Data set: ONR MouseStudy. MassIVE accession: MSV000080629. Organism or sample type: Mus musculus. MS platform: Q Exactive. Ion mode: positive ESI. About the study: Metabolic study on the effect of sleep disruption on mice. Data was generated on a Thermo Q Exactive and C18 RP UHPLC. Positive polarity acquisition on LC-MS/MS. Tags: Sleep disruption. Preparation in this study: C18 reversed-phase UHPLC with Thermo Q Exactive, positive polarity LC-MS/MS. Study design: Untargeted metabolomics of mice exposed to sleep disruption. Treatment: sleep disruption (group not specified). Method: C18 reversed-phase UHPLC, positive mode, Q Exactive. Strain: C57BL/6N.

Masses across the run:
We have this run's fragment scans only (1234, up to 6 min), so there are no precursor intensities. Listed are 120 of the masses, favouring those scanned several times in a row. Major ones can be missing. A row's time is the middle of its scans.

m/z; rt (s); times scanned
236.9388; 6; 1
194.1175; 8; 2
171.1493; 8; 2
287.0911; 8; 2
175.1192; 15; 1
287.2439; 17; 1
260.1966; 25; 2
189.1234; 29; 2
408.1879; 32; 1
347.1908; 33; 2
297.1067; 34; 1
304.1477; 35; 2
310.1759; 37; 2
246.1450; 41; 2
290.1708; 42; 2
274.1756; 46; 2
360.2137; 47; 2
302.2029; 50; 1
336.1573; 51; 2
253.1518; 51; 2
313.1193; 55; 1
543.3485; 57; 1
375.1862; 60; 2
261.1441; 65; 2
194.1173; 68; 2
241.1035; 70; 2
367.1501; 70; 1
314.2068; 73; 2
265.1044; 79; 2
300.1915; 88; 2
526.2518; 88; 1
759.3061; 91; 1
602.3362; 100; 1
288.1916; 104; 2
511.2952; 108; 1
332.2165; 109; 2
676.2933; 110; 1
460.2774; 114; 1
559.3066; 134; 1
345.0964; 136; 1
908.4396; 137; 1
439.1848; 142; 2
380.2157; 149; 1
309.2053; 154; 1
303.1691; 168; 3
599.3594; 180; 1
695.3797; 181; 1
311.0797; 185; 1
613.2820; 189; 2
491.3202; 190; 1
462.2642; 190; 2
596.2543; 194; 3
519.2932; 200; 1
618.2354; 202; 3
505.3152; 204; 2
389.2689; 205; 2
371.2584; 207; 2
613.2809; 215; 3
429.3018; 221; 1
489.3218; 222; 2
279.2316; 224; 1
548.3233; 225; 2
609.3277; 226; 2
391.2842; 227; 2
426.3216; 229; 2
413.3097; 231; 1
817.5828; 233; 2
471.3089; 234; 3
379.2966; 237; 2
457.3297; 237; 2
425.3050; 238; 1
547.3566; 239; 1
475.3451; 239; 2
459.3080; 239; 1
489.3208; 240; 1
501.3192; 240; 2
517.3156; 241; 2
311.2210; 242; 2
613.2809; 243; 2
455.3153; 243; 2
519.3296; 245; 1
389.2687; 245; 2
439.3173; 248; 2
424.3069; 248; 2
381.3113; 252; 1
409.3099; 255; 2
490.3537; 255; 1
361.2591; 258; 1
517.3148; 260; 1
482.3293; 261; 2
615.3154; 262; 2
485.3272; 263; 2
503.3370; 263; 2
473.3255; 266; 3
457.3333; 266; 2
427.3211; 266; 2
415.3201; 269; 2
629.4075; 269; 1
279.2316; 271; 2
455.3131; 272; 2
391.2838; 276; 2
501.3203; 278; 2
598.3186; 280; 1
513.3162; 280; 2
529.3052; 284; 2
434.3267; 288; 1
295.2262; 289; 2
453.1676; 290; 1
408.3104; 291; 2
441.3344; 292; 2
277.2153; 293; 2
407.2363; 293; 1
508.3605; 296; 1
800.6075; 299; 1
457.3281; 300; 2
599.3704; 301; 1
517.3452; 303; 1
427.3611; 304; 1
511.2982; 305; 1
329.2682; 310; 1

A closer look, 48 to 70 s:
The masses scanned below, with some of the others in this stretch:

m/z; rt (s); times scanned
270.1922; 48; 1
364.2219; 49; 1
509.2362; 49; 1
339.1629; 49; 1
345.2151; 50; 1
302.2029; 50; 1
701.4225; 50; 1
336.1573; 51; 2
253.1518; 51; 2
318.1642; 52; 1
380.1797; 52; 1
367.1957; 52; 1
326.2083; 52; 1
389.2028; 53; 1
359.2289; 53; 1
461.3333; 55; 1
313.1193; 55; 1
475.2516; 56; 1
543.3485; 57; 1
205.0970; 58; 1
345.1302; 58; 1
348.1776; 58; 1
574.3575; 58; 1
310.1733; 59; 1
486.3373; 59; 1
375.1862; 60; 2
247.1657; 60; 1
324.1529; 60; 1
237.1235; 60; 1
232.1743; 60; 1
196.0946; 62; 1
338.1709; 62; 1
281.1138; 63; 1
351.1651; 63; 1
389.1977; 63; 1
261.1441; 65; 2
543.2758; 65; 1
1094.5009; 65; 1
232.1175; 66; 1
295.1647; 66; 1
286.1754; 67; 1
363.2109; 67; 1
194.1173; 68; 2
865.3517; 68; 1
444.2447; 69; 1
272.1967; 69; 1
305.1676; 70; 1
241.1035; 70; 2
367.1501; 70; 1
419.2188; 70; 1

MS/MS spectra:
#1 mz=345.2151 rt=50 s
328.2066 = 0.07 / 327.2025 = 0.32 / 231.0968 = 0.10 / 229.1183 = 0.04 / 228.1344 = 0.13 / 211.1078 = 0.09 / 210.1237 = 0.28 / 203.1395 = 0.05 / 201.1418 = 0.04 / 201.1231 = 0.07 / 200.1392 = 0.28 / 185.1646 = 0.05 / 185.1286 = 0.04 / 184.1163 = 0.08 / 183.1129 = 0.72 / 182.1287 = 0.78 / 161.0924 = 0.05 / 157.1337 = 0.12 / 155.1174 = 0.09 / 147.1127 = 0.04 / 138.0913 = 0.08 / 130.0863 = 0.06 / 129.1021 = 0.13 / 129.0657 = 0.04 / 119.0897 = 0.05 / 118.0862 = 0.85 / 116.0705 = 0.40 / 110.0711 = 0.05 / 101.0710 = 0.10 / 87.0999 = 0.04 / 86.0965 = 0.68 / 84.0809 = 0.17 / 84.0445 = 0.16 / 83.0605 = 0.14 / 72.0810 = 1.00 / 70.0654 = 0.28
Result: [M+H]+ of C15H28N4O5; a weak lead is Gln-Val-Val, CC(C)C(NC(=O)C(NC(=O)C(N)CCC(N)=O)C(C)C)C(=O)O or something close to it. (p = 0.51).
Chance of each structure for C15H28N4O5 [M+H]+:
- Gln-Val-Val, CC(C)C(NC(=O)C(NC(=O)C(N)CCC(N)=O)C(C)C)C(=O)O: 39%
- something else: 61%
Peak assignments:
- 327.2025 = C15H27N4O4+ loss of H2O
- 231.0968 = C9H15N2O5+
- 228.1344 = C10H18N3O3+
- 211.1078 = C10H15N2O3+
- 210.1237 = C10H16N3O2+
- 203.1395 = C9H19N2O3+
- 201.1231 = C9H17N2O3+
- 200.1392 = C9H18N3O2+
- 185.1646 = C10H21N2O+
- 185.1286 = C9H17N2O2+
- 183.1129 = C9H15N2O2+
- 182.1287 = C9H16N3O+
- 161.0924 = C6H13N2O3+
- 157.1337 = C8H17N2O+
- 155.1174 = C8H15N2O+
- 147.1127 = C6H15N2O2+
- 138.0913 = C8H12NO+
- 130.0863 = C6H12NO2+
- 129.1021 = C6H13N2O+
- 118.0862 = C5H12NO2+
- 116.0705 = C5H10NO2+
- 110.0711 = C5H8N3+
- 101.0710 = C4H9N2O+
- 86.0965 = C5H12N+
- 84.0809 = C5H10N+
- 84.0445 = C4H6NO+
- 83.0605 = C4H7N2+
- 72.0810 = C4H10N+
- 70.0654 = C4H8N+

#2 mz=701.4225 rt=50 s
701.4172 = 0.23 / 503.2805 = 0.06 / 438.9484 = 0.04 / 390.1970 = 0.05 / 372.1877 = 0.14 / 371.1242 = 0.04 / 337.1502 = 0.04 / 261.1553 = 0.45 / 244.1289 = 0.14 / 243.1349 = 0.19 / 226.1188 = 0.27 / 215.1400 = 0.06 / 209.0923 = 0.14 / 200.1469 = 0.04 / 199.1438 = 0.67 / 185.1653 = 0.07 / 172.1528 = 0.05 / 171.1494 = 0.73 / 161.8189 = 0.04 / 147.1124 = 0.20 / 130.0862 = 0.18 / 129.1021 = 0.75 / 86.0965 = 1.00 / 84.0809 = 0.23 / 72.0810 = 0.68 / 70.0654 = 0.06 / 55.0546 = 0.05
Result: By mass alone: 171.1494 C9H19N2O+, 147.1124 C6H15N2O2+, 86.0965 C5H12N+, 84.0809 C5H10N+, 72.0810 C4H10N+, 70.0654 C4H8N+, 55.0546 C4H7+. No formula scored well. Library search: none.

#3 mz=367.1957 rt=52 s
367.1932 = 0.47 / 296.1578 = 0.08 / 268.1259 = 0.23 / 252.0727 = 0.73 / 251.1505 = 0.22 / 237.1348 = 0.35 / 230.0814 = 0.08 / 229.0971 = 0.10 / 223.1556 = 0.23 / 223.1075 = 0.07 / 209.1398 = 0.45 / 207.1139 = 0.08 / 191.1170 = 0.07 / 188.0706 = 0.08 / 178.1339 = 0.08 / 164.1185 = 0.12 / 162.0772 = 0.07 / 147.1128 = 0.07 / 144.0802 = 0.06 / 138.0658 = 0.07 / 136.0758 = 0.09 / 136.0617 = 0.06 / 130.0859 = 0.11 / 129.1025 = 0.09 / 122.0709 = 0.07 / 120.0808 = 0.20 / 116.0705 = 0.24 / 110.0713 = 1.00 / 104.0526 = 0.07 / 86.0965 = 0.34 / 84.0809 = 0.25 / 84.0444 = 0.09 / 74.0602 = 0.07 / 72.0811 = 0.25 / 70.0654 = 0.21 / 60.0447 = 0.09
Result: Elutes with scan 1, and together they fit one molecule, C15H28N4O5, as [M+H]+ there and [M+Na]+ here. The ion is then C15H28N4NaO5+.
Peak assignments:
- 367.1932 = C15H28N4NaO5+ precursor
- 296.1578 = C12H23N3NaO4+ loss of C3H5NO
- 268.1259 = C10H19N3NaO4+ loss of C5H9NO
- 252.0727 = C9H13N2NaO5+•
- 251.1505 = C12H19N4O2+
- 237.1348 = C11H17N4O2+
- 229.0971 = C13H13N2O2+
- 223.1556 = C11H19N4O+
- 223.1075 = C11H15N2O3+
- 209.1398 = C10H17N4O+
- 191.1170 = C11H15N2O+
- 188.0706 = C11H10NO2+
- 178.1339 = C10H16N3+
- 164.1185 = C9H14N3+
- 147.1128 = C6H15N2O2+
- 144.0802 = C10H10N+
- 138.0658 = C6H8N3O+
- 136.0758 = C8H10NO+
- 130.0859 = C6H12NO2+
- 129.1025 = C6H13N2O+
- 122.0709 = C6H8N3+
- 120.0808 = C8H10N+
- 116.0705 = C5H10NO2+
- 110.0713 = C5H8N3+
- 86.0965 = C5H12N+
- 84.0809 = C5H10N+
- 84.0444 = C4H6NO+
- 74.0602 = C3H8NO+
- 72.0811 = C4H10N+
- 70.0654 = C4H8N+
- 60.0447 = C2H6NO+

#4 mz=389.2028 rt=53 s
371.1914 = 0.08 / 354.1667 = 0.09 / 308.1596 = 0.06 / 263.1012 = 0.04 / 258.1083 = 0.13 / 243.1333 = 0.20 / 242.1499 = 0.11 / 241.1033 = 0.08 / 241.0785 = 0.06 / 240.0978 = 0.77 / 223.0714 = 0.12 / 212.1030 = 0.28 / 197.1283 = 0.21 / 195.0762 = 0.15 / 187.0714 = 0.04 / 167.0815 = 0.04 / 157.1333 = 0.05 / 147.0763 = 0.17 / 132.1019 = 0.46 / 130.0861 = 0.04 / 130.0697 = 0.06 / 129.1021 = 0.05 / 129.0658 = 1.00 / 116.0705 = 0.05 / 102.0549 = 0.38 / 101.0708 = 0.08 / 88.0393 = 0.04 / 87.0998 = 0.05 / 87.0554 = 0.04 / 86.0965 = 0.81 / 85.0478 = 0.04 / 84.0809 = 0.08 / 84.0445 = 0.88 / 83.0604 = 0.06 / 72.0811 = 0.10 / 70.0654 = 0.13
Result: Likely formula C16H28N4O7 ([M+H]+, ion C16H29N4O7+). (p = 0.96).
Chance of each structure for C16H28N4O7 [M+H]+:
- Gln-Glu-Ile, CCC(C)C(NC(=O)C(CCC(=O)O)NC(=O)C(N)CCC(N)=O)C(=O)O: 6%
- Glu-Gln-Ile, CCC(C)C(NC(=O)C(CCC(N)=O)NC(=O)C(N)CCC(=O)O)C(=O)O: 4%
- something else: 90%
Peak assignments:
- 371.1914 = C16H27N4O6+ loss of H2O
- 354.1667 = C16H24N3O6+ loss of H2O + NH3
- 308.1596 = C15H22N3O4+
- 263.1012 = C13H15N2O4+
- 258.1083 = C10H16N3O5+
- 243.1333 = C11H19N2O4+
- 242.1499 = C11H20N3O3+
- 241.0785 = C5H13N4O7+
- 240.0978 = C10H14N3O4+
- 212.1030 = C9H14N3O3+
- 197.1283 = C10H17N2O2+
- 195.0762 = C9H11N2O3+
- 187.0714 = C7H11N2O4+
- 157.1333 = C8H17N2O+
- 147.0763 = C5H11N2O3+
- 132.1019 = C6H14NO2+
- 129.1021 = C6H13N2O+
- 129.0658 = C5H9N2O2+
- 116.0705 = C5H10NO2+
- 102.0549 = C4H8NO2+
- 101.0708 = C4H9N2O+
- 88.0393 = C3H6NO2+
- 87.0554 = C3H7N2O+
- 86.0965 = C5H12N+
- 84.0809 = C5H10N+
- 84.0445 = C4H6NO+
- 83.0604 = C4H7N2+
- 72.0811 = C4H10N+
- 70.0654 = C4H8N+

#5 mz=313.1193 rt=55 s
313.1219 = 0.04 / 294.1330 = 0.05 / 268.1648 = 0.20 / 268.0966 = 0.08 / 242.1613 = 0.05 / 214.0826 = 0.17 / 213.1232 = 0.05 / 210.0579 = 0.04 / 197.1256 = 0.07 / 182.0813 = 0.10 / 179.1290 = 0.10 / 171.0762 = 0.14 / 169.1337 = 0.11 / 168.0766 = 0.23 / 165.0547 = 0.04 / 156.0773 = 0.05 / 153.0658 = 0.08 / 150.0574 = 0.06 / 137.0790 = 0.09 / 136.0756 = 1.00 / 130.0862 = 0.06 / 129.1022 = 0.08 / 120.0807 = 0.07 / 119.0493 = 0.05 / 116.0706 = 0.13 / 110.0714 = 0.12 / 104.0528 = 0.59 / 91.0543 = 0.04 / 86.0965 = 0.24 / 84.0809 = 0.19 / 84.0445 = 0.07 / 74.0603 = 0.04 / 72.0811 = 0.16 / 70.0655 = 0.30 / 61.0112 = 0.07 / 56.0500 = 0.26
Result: Likely formula C14H20N2O4S ([M+H]+, ion C14H21N2O4S+). (p = 0.87). Class: Carboxylic acids and derivatives.
Chance of each structure for C14H20N2O4S [M+H]+:
- Methionyl-tyrosine, CSCCC(N)C(=O)NC(Cc1ccc(O)cc1)C(=O)O: 49%
- Tyr-Met, CSCCC(NC(=O)C(N)Cc1ccc(O)cc1)C(=O)O: 4%
- something else: 47%
Peak assignments:
- 313.1219 = C14H21N2O4S+ precursor
- 213.1232 = C10H17N2O3+ loss of C4H4OS
- 210.0579 = C10H12NO2S+
- 182.0813 = C9H12NO3+
- 171.0762 = C7H11N2O3+
- 169.1337 = C9H17N2O+
- 165.0547 = C9H9O3+
- 153.0658 = C7H9N2O2+
- 150.0574 = C5H12NO2S+
- 136.0756 = C8H10NO+
- 130.0862 = C6H12NO2+
- 129.1022 = C6H13N2O+
- 120.0807 = C8H10N+
- 119.0493 = C8H7O+
- 116.0706 = C5H10NO2+
- 104.0528 = C4H10NS+
- 91.0543 = C7H7+
- 86.0965 = C5H12N+
- 84.0809 = C5H10N+
- 84.0445 = C4H6NO+
- 74.0603 = C3H8NO+
- 72.0811 = C4H10N+
- 70.0655 = C4H8N+
- 61.0112 = C2H5S+
- 56.0500 = C3H6N+

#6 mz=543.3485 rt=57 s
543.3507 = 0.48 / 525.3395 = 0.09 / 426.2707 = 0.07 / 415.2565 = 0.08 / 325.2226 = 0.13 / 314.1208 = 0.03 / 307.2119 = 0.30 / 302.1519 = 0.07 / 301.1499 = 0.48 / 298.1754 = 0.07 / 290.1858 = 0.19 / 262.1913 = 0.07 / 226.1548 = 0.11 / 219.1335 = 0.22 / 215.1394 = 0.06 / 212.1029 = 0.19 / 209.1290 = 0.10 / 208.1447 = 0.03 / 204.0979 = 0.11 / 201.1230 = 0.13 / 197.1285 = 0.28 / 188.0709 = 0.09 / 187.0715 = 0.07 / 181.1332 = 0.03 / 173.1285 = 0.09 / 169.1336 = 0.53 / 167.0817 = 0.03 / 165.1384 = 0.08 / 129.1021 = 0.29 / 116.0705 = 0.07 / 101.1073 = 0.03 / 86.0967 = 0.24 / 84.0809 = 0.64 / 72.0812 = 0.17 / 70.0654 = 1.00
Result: Tentative composition C25H47N6O7+. (p = 0.79).
Peak assignments:
- 543.3507 = C25H47N6O7+ precursor
- 525.3395 = C25H45N6O6+ loss of H2O
- 426.2707 = C20H36N5O5+
- 301.1499 = C12H21N4O5+
- 298.1754 = C14H24N3O4+
- 290.1858 = C16H24N3O2+
- 262.1913 = C15H24N3O+
- 226.1548 = C11H20N3O2+
- 219.1335 = C9H19N2O4+
- 215.1394 = C10H19N2O3+
- 212.1029 = C9H14N3O3+
- 209.1290 = C11H17N2O2+
- 204.0979 = C7H14N3O4+
- 201.1230 = C9H17N2O3+
- 197.1285 = C10H17N2O2+
- 188.0709 = C11H10NO2+
- 187.0715 = C7H11N2O4+
- 173.1285 = C8H17N2O2+
- 169.1336 = C9H17N2O+
- 165.1384 = C10H17N2+
- 129.1021 = C6H13N2O+
- 116.0705 = C5H10NO2+
- 86.0967 = C5H12N+
- 84.0809 = C5H10N+
- 72.0812 = C4H10N+
- 70.0654 = C4H8N+

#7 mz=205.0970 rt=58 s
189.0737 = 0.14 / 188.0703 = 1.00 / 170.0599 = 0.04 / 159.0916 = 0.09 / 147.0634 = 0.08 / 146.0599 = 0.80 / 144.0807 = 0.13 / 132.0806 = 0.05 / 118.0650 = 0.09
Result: Neutral formula C11H12N2O2 ([M+H]+); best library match Tryptophan, SMILES NC(Cc1c[nH]c2ccccc12)C(=O)O. The spectrum does not separate it from O=C(O)CNCc1c[nH]c2ccccc12.
Peak assignments:
- 188.0703 = C11H10NO2+ loss of NH3
- 170.0599 = C11H8NO+ loss of H2O + NH3
- 159.0916 = C10H11N2+ loss of CH2O2
- 146.0599 = C9H8NO+ loss of C2H5NO
- 144.0807 = C10H10N+ loss of CH3NO2
- 132.0806 = C9H10N+ loss of C2H3NO2
- 118.0650 = C8H8N+ loss of C3H5NO2

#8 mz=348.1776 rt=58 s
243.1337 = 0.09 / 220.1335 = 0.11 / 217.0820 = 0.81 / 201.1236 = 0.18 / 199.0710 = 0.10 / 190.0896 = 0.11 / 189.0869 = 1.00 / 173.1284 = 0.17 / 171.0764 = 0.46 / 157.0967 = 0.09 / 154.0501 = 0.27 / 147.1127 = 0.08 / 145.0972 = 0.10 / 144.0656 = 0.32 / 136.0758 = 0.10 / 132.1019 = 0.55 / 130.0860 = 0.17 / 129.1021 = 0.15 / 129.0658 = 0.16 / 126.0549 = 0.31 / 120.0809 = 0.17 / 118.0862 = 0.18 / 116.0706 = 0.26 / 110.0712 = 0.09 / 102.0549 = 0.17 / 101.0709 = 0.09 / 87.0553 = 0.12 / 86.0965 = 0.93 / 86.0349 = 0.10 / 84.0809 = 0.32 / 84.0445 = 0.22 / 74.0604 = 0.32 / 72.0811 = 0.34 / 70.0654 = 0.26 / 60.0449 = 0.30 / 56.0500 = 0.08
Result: Likely formula C14H25N3O7 ([M+H]+, ion C14H26N3O7+). (p = 0.98).
Peak assignments:
- 243.1337 = C11H19N2O4+
- 220.1335 = C13H18NO2+
- 217.0820 = C8H13N2O5+
- 201.1236 = C9H17N2O3+
- 199.0710 = C8H11N2O4+
- 189.0869 = C7H13N2O4+
- 173.1284 = C8H17N2O2+
- 171.0764 = C7H11N2O3+
- 157.0967 = C7H13N2O2+
- 154.0501 = C7H8NO3+
- 147.1127 = C6H15N2O2+
- 145.0972 = C6H13N2O2+
- 144.0656 = C6H10NO3+
- 136.0758 = C8H10NO+
- 132.1019 = C6H14NO2+
- 130.0860 = C6H12NO2+
- 129.1021 = C6H13N2O+
- 129.0658 = C5H9N2O2+
- 126.0549 = C6H8NO2+
- 120.0809 = C8H10N+
- 118.0862 = C5H12NO2+
- 116.0706 = C5H10NO2+
- 110.0712 = C5H8N3+
- 102.0549 = C4H8NO2+
- 101.0709 = C4H9N2O+
- 87.0553 = C3H7N2O+
- 86.0965 = C5H12N+
- 84.0809 = C5H10N+
- 84.0445 = C4H6NO+
- 74.0604 = C3H8NO+
- 72.0811 = C4H10N+
- 70.0654 = C4H8N+
- 60.0449 = C2H6NO+
- 56.0500 = C3H6N+

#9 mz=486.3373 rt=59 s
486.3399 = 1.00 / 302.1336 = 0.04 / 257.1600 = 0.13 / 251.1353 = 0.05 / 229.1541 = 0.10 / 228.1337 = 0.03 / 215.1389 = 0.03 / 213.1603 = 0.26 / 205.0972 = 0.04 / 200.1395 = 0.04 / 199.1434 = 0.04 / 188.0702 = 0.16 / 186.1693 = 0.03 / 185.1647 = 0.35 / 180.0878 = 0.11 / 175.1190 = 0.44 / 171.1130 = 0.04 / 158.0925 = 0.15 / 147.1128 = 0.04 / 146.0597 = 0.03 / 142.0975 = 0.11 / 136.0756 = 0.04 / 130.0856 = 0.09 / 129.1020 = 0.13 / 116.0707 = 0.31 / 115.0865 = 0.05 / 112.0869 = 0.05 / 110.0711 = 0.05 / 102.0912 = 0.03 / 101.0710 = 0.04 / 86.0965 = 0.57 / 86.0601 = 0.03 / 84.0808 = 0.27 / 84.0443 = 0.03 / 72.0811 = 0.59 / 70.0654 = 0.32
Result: Likely formula C22H43N7O5 ([M+H]+, ion C22H44N7O5+). (p = 0.84).
Peak assignments:
- 486.3399 = C22H44N7O5+ precursor
- 257.1600 = C11H21N4O3+
- 251.1353 = C8H19N4O5+
- 229.1541 = C11H21N2O3+
- 228.1337 = C10H18N3O3+
- 215.1389 = C10H19N2O3+
- 213.1603 = C11H21N2O2+
- 205.0972 = C11H13N2O2+
- 200.1395 = C9H18N3O2+
- 199.1434 = C10H19N2O2+
- 188.0702 = C11H10NO2+
- 185.1647 = C10H21N2O+
- 180.0878 = C7H10N5O+
- 175.1190 = C6H15N4O2+
- 171.1130 = C8H15N2O2+
- 158.0925 = C6H12N3O2+
- 147.1128 = C6H15N2O2+
- 146.0597 = C9H8NO+
- 142.0975 = C6H12N3O+
- 136.0756 = C8H10NO+
- 130.0856 = C6H12NO2+
- 129.1020 = C6H13N2O+
- 116.0707 = C5H10NO2+
- 115.0865 = C5H11N2O+
- 112.0869 = C5H10N3+
- 110.0711 = C5H8N3+
- 102.0912 = C5H12NO+
- 101.0710 = C4H9N2O+
- 86.0965 = C5H12N+
- 86.0601 = C4H8NO+
- 84.0808 = C5H10N+
- 84.0443 = C4H6NO+
- 72.0811 = C4H10N+
- 70.0654 = C4H8N+

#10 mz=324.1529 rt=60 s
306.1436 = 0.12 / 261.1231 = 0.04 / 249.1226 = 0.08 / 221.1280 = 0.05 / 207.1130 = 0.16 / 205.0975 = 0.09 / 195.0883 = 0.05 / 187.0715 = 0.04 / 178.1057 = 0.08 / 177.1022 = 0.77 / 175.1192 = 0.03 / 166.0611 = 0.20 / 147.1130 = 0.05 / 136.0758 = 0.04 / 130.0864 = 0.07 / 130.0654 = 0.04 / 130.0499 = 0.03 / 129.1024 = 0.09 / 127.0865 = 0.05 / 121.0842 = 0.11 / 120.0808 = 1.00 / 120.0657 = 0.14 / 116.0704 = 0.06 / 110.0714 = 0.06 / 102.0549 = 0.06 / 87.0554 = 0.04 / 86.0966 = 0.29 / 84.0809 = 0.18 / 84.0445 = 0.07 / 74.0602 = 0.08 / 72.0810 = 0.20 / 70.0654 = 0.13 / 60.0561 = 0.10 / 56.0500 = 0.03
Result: Likely formula C15H21N3O5 ([M+H]+, ion C15H22N3O5+). (p = 0.91).
Chance of each structure for C15H21N3O5 [M+H]+:
- Gly-Phe-Thr, CC(O)C(NC(=O)C(Cc1ccccc1)NC(=O)CN)C(=O)O: 26%
- Phe-Gly-Thr, CC(O)C(NC(=O)CNC(=O)C(N)Cc1ccccc1)C(=O)O: 3%
- something else: 71%
Peak assignments:
- 306.1436 = C15H20N3O4+ loss of H2O
- 249.1226 = C13H17N2O3+ loss of C2H5NO2
- 221.1280 = C12H17N2O2+
- 207.1130 = C11H15N2O2+
- 205.0975 = C11H13N2O2+
- 177.1022 = C10H13N2O+
- 166.0611 = C7H8N3O2+
- 147.1130 = C6H15N2O2+
- 130.0864 = C6H12NO2+
- 129.1024 = C6H13N2O+
- 127.0865 = C6H11N2O+
- 120.0808 = C8H10N+
- 120.0657 = C4H10NO3+
- 116.0704 = C5H10NO2+
- 110.0714 = C5H8N3+
- 102.0549 = C4H8NO2+
- 87.0554 = C3H7N2O+
- 86.0966 = C5H12N+
- 84.0809 = C5H10N+
- 84.0445 = C4H6NO+
- 74.0602 = C3H8NO+
- 72.0810 = C4H10N+
- 70.0654 = C4H8N+

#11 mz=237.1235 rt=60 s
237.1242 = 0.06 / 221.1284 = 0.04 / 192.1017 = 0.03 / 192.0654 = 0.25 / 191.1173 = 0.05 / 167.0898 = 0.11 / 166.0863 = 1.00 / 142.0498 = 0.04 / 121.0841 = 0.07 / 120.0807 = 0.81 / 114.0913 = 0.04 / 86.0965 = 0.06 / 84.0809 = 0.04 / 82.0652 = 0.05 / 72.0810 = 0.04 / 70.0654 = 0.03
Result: The ion is C12H17N2O3+. (p = 1.00). Class: Carboxylic acids and derivatives.
Chance of each structure for C12H16N2O3 [M+H]+:
- Ala-phe, CC(N)C(=O)NC(Cc1ccccc1)C(=O)O: 29%
- 2-(ethylcarbamoylamino)-3-phenylpropanoic acid, CCNC(=O)NC(Cc1ccccc1)C(=O)O: 8%
- beta-Ala-Phe, NCCC(=O)NC(Cc1ccccc1)C(=O)O: 3%
- something else: 60%
Peak assignments:
- 237.1242 = C12H17N2O3+ precursor
- 192.0654 = C10H10NO3+ loss of C2H7N
- 191.1173 = C11H15N2O+ loss of CH2O2
- 166.0863 = C9H12NO2+ loss of C3H5NO
- 120.0807 = C8H10N+
- 114.0913 = C6H12NO+
- 86.0965 = C5H12N+
- 82.0652 = C5H8N+

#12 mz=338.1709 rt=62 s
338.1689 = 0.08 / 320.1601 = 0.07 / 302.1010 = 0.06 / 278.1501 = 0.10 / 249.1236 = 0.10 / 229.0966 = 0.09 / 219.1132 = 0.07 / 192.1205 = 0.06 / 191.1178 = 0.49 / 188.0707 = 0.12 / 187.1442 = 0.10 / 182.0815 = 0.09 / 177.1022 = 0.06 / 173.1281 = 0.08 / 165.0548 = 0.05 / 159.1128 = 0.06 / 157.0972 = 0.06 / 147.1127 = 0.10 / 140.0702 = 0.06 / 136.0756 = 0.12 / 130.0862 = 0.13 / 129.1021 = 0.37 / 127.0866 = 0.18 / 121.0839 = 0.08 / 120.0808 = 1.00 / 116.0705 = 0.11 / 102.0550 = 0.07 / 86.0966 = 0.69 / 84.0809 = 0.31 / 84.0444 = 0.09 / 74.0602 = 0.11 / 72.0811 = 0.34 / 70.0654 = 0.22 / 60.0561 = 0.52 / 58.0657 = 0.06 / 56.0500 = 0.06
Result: Likely formula C16H23N3O5 ([M+H]+, ion C16H24N3O5+). (p = 0.96).
Chance of each structure for C16H23N3O5 [M+H]+:
- Ala-Phe-Thr, CC(N)C(=O)NC(Cc1ccccc1)C(=O)NC(C(=O)O)C(C)O: 10%
- something else: 90%
Peak assignments:
- 338.1689 = C16H24N3O5+ precursor
- 320.1601 = C16H22N3O4+ loss of H2O
- 278.1501 = C14H20N3O3+ loss of C2H4O2
- 249.1236 = C13H17N2O3+ loss of C3H7NO2
- 229.0966 = C13H13N2O2+
- 219.1132 = C12H15N2O2+
- 191.1178 = C11H15N2O+
- 188.0707 = C11H10NO2+
- 187.1442 = C9H19N2O2+
- 182.0815 = C9H12NO3+
- 177.1022 = C10H13N2O+
- 173.1281 = C8H17N2O2+
- 165.0548 = C9H9O3+
- 159.1128 = C7H15N2O2+
- 157.0972 = C7H13N2O2+
- 147.1127 = C6H15N2O2+
- 140.0702 = C7H10NO2+
- 136.0756 = C8H10NO+
- 130.0862 = C6H12NO2+
- 129.1021 = C6H13N2O+
- 127.0866 = C6H11N2O+
- 120.0808 = C8H10N+
- 116.0705 = C5H10NO2+
- 102.0550 = C4H8NO2+
- 86.0966 = C5H12N+
- 84.0809 = C5H10N+
- 84.0444 = C4H6NO+
- 74.0602 = C3H8NO+
- 72.0811 = C4H10N+
- 70.0654 = C4H8N+
- 58.0657 = C3H8N+
- 56.0500 = C3H6N+

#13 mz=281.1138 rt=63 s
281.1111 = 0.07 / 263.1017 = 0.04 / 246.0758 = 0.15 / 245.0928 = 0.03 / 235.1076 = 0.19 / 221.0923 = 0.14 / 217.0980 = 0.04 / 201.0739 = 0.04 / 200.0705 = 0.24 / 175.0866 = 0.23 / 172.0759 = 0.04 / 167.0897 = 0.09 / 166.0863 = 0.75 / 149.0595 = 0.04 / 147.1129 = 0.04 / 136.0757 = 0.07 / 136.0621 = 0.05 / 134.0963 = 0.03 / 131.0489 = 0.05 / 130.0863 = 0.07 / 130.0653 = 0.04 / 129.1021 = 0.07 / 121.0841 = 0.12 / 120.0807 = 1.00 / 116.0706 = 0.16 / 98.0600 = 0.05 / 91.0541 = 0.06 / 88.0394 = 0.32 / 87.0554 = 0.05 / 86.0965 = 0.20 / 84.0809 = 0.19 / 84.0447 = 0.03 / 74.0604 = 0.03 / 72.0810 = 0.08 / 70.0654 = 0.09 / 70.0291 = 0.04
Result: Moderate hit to Asp-Phe, NC(CC(=O)O)C(=O)NC(Cc1ccccc1)C(=O)O; C13H16N2O5 as [M+H]+. The formula is firmer than the structure.
Peak assignments:
- 281.1111 = C13H17N2O5+ precursor
- 263.1017 = C13H15N2O4+ loss of H2O
- 246.0758 = C13H12NO4+ loss of H2O + NH3
- 245.0928 = C13H13N2O3+ loss of 2 H2O
- 235.1076 = C12H15N2O3+ loss of CH2O2
- 221.0923 = C11H13N2O3+ loss of C2H4O2
- 217.0980 = C12H13N2O2+ loss of CH2O2 + H2O
- 200.0705 = C12H10NO2+
- 175.0866 = C10H11N2O+
- 172.0759 = C11H10NO+
- 166.0863 = C9H12NO2+
- 149.0595 = C9H9O2+
- 131.0489 = C9H7O+
- 130.0653 = C9H8N+
- 120.0807 = C8H10N+
- 91.0541 = C7H7+
- 88.0394 = C3H6NO2+
- 70.0291 = C3H4NO+

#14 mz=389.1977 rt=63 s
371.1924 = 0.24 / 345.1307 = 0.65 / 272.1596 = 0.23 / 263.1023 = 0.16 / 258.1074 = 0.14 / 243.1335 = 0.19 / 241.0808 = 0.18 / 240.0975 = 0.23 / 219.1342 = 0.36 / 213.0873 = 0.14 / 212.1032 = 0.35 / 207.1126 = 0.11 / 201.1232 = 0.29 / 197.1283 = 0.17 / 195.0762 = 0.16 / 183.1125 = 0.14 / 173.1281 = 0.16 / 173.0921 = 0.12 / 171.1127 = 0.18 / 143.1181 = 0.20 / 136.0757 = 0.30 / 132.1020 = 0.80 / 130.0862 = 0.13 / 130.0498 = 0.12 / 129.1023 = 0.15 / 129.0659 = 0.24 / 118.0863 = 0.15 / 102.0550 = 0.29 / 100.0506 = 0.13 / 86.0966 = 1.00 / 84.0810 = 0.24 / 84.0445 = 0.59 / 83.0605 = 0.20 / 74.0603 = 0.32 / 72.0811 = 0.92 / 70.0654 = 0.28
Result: By mass alone: 173.0921 C7H13N2O3+, 143.1181 C7H15N2O+, 136.0757 C8H10NO+, 132.1020 C6H14NO2+, 130.0498 C5H8NO3+, 129.1023 C6H13N2O+, 129.0659 C5H9N2O2+, 118.0863 C5H12NO2+, 102.0550 C4H8NO2+, 86.0966 C5H12N+, 84.0810 C5H10N+, 84.0445 C4H6NO+, 83.0605 C4H7N2+, 74.0603 C3H8NO+, 72.0811 C4H10N+, 70.0654 C4H8N+. No formula scored well. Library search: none.

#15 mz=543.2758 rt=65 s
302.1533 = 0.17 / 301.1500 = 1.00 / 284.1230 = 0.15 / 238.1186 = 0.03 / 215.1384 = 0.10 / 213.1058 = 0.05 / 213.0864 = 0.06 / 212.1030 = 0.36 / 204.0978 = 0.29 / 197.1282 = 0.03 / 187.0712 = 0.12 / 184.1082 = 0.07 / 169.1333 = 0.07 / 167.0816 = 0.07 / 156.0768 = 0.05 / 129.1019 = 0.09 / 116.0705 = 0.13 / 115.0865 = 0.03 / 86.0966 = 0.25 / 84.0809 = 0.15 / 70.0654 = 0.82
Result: Likely formula C23H38N6O9 ([M+H]+, ion C23H39N6O9+). (p = 0.90).
Peak assignments:
- 284.1230 = C12H18N3O5+
- 215.1384 = C10H19N2O3+
- 213.0864 = C9H13N2O4+
- 212.1030 = C9H14N3O3+
- 204.0978 = C7H14N3O4+
- 187.0712 = C7H11N2O4+
- 184.1082 = C8H14N3O2+
- 169.1333 = C9H17N2O+
- 167.0816 = C8H11N2O2+
- 156.0768 = C6H10N3O2+
- 129.1019 = C6H13N2O+
- 116.0705 = C5H10NO2+
- 86.0966 = C5H12N+
- 84.0809 = C5H10N+
- 70.0654 = C4H8N+

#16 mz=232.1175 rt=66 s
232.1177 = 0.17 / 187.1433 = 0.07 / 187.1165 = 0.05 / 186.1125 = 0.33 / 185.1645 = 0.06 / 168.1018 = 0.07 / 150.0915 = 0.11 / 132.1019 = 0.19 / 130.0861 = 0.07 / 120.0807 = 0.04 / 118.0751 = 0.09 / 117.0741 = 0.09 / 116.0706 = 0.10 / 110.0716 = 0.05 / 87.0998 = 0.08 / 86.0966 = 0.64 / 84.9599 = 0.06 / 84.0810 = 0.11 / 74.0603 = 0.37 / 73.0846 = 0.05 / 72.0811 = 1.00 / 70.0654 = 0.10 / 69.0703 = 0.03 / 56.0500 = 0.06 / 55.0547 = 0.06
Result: Likely formula C10H17NO5 ([M+H]+, ion C10H18NO5+). (p = 0.97).
Peak assignments:
- 232.1177 = C10H18NO5+ precursor
- 186.1125 = C9H16NO3+ loss of CH2O2
- 168.1018 = C9H14NO2+ loss of CH2O2 + H2O
- 150.0915 = C9H12NO+
- 132.1019 = C6H14NO2+
- 130.0861 = C6H12NO2+
- 116.0706 = C5H10NO2+
- 86.0966 = C5H12N+
- 84.0810 = C5H10N+
- 74.0603 = C3H8NO+
- 72.0811 = C4H10N+
- 70.0654 = C4H8N+
- 56.0500 = C3H6N+
- 55.0547 = C4H7+

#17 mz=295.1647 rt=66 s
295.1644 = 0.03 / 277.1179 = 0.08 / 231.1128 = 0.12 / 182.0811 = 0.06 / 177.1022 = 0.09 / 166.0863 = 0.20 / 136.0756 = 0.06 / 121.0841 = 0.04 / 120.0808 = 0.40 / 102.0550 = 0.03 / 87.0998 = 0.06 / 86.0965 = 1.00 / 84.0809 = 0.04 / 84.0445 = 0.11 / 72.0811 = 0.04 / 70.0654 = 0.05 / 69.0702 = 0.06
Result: The ion is C15H23N2O4+. Possibly formed in the source. (p = 1.00).
Peak assignments:
- 295.1644 = C15H23N2O4+ precursor
- 231.1128 = C13H15N2O2+
- 182.0811 = C9H12NO3+
- 177.1022 = C10H13N2O+
- 166.0863 = C9H12NO2+
- 136.0756 = C8H10NO+
- 120.0808 = C8H10N+
- 86.0965 = C5H12N+
- 84.0809 = C5H10N+
- 84.0445 = C4H6NO+
- 72.0811 = C4H10N+
- 70.0654 = C4H8N+
- 69.0702 = C5H9+

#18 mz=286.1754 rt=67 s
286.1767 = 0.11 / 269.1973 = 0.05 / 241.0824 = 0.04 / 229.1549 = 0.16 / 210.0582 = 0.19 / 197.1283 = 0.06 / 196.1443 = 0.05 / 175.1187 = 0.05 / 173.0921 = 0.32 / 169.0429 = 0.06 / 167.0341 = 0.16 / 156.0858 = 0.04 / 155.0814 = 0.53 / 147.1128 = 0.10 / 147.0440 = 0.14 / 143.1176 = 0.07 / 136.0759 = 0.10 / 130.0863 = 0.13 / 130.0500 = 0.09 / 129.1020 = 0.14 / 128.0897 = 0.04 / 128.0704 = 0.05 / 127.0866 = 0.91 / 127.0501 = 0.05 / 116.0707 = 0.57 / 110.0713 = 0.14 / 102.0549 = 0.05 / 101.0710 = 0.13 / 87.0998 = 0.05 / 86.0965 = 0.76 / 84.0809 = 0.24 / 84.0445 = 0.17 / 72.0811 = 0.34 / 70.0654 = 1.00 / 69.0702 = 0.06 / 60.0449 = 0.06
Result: Likely formula C13H23N3O4 ([M+H]+, ion C13H24N3O4+). (p = 0.95).
Chance of each structure for C13H23N3O4 [M+H]+:
- Gly-Pro-Ile, CCC(C)C(NC(=O)C1CCCN1C(=O)CN)C(=O)O: 15%
- Gly-Pro-Leu, CC(C)CC(NC(=O)C1CCCN1C(=O)CN)C(=O)O: 10%
- something else: 75%
Peak assignments:
- 286.1767 = C13H24N3O4+ precursor
- 229.1549 = C11H21N2O3+ loss of C2H3NO
- 197.1283 = C10H17N2O2+ loss of C3H7NO2
- 196.1443 = C10H18N3O+ loss of C3H6O3
- 173.0921 = C7H13N2O3+
- 155.0814 = C7H11N2O2+
- 147.1128 = C6H15N2O2+
- 147.0440 = C9H7O2+
- 143.1176 = C7H15N2O+
- 136.0759 = C8H10NO+
- 130.0863 = C6H12NO2+
- 130.0500 = C5H8NO3+
- 129.1020 = C6H13N2O+
- 128.0704 = C6H10NO2+
- 127.0866 = C6H11N2O+
- 127.0501 = C5H7N2O2+
- 116.0707 = C5H10NO2+
- 110.0713 = C5H8N3+
- 102.0549 = C4H8NO2+
- 101.0710 = C4H9N2O+
- 86.0965 = C5H12N+
- 84.0809 = C5H10N+
- 84.0445 = C4H6NO+
- 72.0811 = C4H10N+
- 70.0654 = C4H8N+
- 69.0702 = C5H9+
- 60.0449 = C2H6NO+

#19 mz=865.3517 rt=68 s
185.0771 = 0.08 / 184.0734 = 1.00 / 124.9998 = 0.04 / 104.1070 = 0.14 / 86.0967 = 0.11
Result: By mass alone: 104.1070 C5H14NO+, 86.0967 C5H12N+. No formula scored well. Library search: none.

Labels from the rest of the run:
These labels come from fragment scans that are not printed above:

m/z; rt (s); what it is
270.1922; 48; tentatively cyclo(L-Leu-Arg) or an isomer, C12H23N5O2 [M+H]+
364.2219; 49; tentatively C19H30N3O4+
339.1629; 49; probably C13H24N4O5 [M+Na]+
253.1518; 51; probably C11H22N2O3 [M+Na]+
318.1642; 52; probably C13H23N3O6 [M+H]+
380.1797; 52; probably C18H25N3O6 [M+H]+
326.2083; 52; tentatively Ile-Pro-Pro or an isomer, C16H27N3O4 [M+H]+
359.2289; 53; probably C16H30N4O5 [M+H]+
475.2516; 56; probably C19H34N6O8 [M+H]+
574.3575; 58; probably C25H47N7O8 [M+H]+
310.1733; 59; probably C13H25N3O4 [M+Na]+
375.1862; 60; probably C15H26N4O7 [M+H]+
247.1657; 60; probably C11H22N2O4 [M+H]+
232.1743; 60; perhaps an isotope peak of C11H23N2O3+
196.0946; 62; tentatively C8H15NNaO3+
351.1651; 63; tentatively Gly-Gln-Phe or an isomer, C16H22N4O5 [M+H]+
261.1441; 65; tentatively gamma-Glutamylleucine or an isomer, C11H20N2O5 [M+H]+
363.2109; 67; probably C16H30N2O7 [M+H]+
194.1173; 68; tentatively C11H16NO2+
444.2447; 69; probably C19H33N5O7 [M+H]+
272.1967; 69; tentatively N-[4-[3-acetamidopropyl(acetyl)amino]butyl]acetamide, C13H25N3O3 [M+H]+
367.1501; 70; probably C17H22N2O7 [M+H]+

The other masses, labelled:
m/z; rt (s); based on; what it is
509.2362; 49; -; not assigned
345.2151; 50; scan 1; tentatively Gln-Val-Val or an isomer, C15H28N4O5 [M+H]+
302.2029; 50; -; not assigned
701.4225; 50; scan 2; not assigned
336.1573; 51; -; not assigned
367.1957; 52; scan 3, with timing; probably [M+Na]+ of the molecule that gives 345.2151 (tentatively Gln-Val-Val or an isomer)
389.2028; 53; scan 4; probably C16H28N4O7 [M+H]+
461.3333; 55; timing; probably [2M+H]+ of the molecule that gives 253.1518 (C11H22N2O3)
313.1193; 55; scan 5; probably C14H20N2O4S [M+H]+
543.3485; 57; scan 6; tentatively C25H47N6O7+
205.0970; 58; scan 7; putatively Tryptophan or an isomer, C11H12N2O2 [M+H]+
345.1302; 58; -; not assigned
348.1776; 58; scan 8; probably C14H25N3O7 [M+H]+
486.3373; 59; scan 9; probably C22H43N7O5 [M+H]+
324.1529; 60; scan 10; probably C15H21N3O5 [M+H]+
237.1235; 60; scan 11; C12H17N2O3+
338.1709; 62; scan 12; probably C16H23N3O5 [M+H]+
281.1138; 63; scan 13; tentatively Asp-Phe or an isomer, C13H16N2O5 [M+H]+
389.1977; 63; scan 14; not assigned
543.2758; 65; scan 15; probably C23H38N6O9 [M+H]+
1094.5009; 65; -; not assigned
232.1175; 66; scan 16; probably C10H17NO5 [M+H]+
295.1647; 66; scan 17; C15H23N2O4+
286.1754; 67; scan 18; probably C13H23N3O4 [M+H]+
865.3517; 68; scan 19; not assigned
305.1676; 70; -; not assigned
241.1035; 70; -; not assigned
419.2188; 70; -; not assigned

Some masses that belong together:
- At 50 s, 2 masses probably come from one molecule, tentatively Gln-Val-Val or an isomer (C15H28N4O5): 345.2151 [M+H]+ and 367.1957 [M+Na]+.
- At 51 s, 2 masses probably come from one molecule, C11H22N2O3: 253.1518 [M+Na]+ and 461.3333 [2M+H]+.